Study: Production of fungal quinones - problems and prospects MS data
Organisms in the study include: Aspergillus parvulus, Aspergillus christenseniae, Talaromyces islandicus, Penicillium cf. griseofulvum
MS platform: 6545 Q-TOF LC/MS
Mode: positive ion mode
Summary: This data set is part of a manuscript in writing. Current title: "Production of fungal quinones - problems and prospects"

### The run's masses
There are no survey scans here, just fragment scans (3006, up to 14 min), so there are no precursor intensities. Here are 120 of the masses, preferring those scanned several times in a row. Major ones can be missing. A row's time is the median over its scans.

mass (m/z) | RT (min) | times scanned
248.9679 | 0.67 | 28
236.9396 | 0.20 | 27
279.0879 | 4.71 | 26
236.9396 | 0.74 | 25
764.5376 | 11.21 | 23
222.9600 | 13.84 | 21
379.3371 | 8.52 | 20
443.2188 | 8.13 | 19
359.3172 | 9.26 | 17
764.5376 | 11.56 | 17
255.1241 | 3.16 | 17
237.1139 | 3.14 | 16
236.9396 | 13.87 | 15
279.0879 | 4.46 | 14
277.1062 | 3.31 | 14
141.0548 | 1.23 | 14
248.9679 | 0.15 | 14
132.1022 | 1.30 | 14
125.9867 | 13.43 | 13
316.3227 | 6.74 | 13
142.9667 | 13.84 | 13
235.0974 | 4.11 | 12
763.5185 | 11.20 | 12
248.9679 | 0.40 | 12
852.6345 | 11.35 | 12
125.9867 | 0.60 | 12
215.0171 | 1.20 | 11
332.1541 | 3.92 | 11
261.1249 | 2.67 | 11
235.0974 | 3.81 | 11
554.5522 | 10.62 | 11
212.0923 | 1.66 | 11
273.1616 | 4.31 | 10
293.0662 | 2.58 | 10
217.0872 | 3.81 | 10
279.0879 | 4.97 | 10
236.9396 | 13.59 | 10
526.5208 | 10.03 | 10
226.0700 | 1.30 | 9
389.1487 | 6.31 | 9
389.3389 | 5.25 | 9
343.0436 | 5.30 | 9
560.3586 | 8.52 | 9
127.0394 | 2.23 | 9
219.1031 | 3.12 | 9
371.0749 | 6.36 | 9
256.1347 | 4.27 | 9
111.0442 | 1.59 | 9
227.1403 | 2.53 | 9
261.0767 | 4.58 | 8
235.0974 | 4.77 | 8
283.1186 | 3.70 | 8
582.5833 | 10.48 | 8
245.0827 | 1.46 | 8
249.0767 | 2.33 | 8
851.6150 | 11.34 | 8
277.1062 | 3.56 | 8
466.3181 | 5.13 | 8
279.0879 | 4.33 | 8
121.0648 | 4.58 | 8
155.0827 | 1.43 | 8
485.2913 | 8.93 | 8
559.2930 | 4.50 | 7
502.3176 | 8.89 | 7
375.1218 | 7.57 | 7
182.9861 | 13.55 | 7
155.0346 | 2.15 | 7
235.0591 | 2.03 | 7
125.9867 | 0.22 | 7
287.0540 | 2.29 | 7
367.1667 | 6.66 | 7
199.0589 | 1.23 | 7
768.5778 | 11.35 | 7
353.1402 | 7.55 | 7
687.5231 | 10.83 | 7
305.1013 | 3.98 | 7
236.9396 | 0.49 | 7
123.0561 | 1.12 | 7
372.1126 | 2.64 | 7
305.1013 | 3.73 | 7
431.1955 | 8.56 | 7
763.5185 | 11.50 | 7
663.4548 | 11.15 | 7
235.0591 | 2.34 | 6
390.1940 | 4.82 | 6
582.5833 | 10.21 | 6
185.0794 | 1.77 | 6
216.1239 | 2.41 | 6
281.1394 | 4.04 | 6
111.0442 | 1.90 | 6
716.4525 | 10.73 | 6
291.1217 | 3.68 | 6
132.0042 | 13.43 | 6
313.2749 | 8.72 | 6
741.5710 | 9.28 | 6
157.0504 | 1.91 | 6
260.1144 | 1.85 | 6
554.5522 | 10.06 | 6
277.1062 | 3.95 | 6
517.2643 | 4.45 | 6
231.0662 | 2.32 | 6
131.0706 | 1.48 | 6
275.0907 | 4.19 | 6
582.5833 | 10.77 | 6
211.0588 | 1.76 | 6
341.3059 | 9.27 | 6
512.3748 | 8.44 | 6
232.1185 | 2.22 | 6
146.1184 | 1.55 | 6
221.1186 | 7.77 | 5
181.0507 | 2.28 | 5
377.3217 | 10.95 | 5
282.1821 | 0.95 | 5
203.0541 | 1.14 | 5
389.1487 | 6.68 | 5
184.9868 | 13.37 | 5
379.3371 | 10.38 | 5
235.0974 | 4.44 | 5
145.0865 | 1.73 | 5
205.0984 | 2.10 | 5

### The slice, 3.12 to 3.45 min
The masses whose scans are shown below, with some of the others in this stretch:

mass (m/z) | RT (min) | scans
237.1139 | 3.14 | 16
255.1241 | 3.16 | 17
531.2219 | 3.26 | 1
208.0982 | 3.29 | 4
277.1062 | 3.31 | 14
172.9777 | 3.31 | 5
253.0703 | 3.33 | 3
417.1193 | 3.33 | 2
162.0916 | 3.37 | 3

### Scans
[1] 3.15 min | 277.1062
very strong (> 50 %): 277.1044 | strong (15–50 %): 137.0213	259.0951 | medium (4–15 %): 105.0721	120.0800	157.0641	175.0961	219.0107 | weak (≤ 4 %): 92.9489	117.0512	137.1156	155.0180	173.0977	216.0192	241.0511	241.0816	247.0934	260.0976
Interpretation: Precursor loses CH2O to 247.0934. By mass alone: 120.0800 C8H10N+. Often a marker: 120.0800 (phenylalanine immonium); isomers are possible.

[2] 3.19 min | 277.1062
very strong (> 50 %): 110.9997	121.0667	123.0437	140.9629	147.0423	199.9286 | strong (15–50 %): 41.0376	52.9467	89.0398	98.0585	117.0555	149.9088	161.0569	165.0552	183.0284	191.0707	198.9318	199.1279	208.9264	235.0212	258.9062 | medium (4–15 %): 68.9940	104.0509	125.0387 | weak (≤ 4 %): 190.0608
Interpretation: Tentative composition C15H17O5+. A better scan would help confirm this. Some main peaks are unassigned, so the spectrum may be mixed.

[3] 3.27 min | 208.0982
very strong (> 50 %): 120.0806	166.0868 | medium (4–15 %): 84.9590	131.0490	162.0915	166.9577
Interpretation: Putatively N-acetylphenylalanine (C11H13NO3, [M+H]+): CC(=O)NC(Cc1ccccc1)C(=O)O. Compound class: Organic acids and derivatives > Carboxylic acids and derivatives.
Peak formulas, by exact mass: 162.0915 C10H12NO+; 131.0490 C9H7O+; 120.0806 C8H10N+ phenylalanine immonium

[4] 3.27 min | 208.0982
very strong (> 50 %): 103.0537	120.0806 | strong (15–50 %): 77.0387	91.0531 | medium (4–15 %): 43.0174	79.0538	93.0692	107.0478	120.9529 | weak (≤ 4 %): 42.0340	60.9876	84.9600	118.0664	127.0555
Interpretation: C11H13NO3, seen as [M+H]+. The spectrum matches N-acetylphenylalanine, CC(=O)NC(Cc1ccccc1)C(=O)O (MSI level 2). Class: Organic acids and derivatives > Carboxylic acids and derivatives.
Peak formulas, by exact mass: 120.0806 C8H10N+ phenylalanine immonium; 107.0478 C7H7O+; 103.0537 C8H7+; 93.0692 C7H9+; 91.0531 C7H7+ benzyl/tropylium; 79.0538 C6H7+; 77.0387 C6H5+ phenyl; 43.0174 C2H3O+; 42.0340 C2H4N+

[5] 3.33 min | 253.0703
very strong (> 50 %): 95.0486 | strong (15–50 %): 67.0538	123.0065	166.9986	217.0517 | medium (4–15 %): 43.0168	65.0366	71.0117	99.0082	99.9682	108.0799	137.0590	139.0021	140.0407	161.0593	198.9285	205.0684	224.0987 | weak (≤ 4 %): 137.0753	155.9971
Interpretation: Tentative formulas, best first: C12H13O6+ 0.46. By mass alone: 99.0082 C4H3O3+, 71.0117 C3H3O2+, 67.0538 C5H7+, 43.0168 C2H3O+.

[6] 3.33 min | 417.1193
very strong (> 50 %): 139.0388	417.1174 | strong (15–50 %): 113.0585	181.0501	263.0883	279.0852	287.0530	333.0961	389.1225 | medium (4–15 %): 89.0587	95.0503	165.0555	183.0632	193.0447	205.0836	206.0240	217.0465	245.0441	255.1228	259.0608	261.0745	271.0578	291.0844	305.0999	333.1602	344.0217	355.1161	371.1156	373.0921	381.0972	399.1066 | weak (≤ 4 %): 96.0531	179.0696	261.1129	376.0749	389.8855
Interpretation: Ion C21H21O9+, likely [M+H]+ of C21H20O9; structure open.
Peak formulas, by exact mass: 417.1174 precursor; 399.1066 C21H19O8+; 389.1225 C20H21O8+; 381.0972 C21H17O7+; 373.0921 C19H17O8+; 355.1161 C20H19O6+; 333.0961 C17H17O7+; 305.0999 C16H17O6+; 291.0844 C15H15O6+; 287.0530 C15H11O6+; 279.0852 C14H15O6+; 271.0578 C15H11O5+; 261.0745 C14H13O5+; 259.0608 C14H11O5+; 245.0441 C13H9O5+; 179.0696 C10H11O3+; 139.0388 C7H7O3+; 113.0585 C6H9O2+; 89.0587 C4H9O2+

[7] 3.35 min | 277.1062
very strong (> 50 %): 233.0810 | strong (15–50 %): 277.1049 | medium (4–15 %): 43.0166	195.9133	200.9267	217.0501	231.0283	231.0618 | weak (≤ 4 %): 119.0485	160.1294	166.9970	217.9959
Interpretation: Tentative composition C15H17O5+. A better scan would help confirm this.
Structure candidates for C15H16O5 [M+H]+, most likely first: 7,8-dihydromethysticin, COC1=CC(=O)OC(CCc2ccc3c(c2)OCO3)C1: 0.18; CC(=O)OC(c1ccccc1)C(O)C1CC=CC(=O)O1: 0.05; other: 0.77
Peak formulas, by exact mass: 277.1049 precursor; 233.0810 C13H13O4+; 217.0501 C12H9O4+; 43.0166 C2H3O+

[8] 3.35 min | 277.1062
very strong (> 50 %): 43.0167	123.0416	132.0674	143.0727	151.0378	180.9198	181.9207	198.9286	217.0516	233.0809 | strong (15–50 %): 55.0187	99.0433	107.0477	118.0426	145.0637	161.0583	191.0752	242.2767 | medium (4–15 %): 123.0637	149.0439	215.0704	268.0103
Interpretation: Tentative composition C15H17O5+. A better scan would help confirm this.

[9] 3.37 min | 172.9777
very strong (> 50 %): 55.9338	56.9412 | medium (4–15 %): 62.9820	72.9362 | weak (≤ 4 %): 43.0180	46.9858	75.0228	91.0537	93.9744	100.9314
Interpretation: Likely inorganic or metal-containing ion.

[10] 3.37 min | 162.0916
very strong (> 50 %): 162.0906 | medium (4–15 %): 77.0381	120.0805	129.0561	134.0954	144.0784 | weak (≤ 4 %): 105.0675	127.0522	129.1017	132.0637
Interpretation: Ion C10H12NO+, likely [M+H]+ of C10H11NO; structure open.
Structure candidates for C10H11NO [M+H]+, most likely first: 2,5-dimethyl-4H-3,1-benzoxazine, CC1=Nc2cccc(C)c2CO1: 0.11; 3,4-dihydro-4-[(5-methyl-2-furanyl)methylene]-2H-pyrrole, Cc1ccc(C=C2C=NCC2)o1: 0.07; C=C(C)c1ccnc(C(C)=O)c1: 0.06; 3-methyl-7,8-dihydro-6H-quinolin-5-one, Cc1cnc2c(c1)C(=O)CCC2: 0.03; other: 0.73
Peak formulas, by exact mass: 162.0906 precursor; 134.0954 C9H12N+; 129.0561 C9H7N+•; 120.0805 C8H10N+; 77.0381 C6H5+

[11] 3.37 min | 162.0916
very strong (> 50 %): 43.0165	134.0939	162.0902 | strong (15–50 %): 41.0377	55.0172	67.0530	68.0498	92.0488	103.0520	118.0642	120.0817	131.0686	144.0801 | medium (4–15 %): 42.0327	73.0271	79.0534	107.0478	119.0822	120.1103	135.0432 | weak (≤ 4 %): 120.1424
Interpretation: Ion C10H12NO+, likely [M+H]+ of C10H11NO; structure open.

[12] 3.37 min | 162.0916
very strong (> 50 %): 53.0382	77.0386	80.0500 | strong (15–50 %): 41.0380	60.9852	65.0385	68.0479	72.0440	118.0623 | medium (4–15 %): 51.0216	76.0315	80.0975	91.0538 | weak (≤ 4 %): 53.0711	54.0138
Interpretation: Ion formula C10H12NO+; adduct and structure open.
Peak formulas, by exact mass: 91.0538 C7H7+; 80.0500 C5H6N+; 77.0386 C6H5+; 72.0440 C3H6NO+; 65.0385 C5H5+; 53.0382 C4H5+; 41.0380 C3H5+

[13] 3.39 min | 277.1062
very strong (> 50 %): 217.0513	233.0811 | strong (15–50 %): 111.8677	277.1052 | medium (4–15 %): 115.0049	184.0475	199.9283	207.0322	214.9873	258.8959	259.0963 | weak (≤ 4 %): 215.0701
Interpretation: Tentative composition C15H17O5+. A better scan would help confirm this.

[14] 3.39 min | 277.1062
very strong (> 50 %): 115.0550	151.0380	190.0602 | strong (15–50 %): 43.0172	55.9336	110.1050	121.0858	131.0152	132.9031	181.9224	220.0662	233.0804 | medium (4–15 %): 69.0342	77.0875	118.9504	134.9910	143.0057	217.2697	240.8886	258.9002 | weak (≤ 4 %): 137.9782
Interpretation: Tentative composition C15H17O5+. A better scan would help confirm this. Some main peaks are unassigned, so the spectrum may be mixed.

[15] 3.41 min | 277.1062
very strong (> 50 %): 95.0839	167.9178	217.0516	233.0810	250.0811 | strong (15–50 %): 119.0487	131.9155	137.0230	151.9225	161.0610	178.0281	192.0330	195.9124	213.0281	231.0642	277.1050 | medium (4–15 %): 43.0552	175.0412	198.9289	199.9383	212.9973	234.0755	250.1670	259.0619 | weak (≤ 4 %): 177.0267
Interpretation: Tentative composition C15H17O5+. A better scan would help confirm this.

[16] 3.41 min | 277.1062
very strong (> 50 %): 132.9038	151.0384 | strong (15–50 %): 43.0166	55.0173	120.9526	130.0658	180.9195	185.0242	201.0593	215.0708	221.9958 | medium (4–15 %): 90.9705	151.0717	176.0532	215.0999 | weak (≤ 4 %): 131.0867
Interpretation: By mass alone: 55.0173 C3H3O+, 43.0166 C2H3O+.

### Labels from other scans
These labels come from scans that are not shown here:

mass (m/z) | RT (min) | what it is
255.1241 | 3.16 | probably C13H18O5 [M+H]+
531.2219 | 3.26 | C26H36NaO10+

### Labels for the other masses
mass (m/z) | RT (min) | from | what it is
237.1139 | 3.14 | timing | probably [M+H-H2O]+ of the molecule that gives 255.1241 (C13H18O5)
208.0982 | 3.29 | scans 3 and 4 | putatively N-acetylphenylalanine, C11H13NO3 [M+H]+
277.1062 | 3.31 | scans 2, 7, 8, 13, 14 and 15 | tentatively C15H17O5+ (the spectrum may be mixed)
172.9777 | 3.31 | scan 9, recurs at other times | probably an inorganic or metal-containing ion (perhaps background, or a peak's tail)
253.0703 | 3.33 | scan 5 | not assigned
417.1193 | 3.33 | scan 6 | probably C21H20O9 [M+H]+
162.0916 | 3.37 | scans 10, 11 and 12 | probably C10H11NO [M+H]+

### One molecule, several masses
- At 3.16 min, 2 masses probably come from one molecule, C13H18O5: 255.1241 [M+H]+ and 237.1139 [M+H-H2O]+.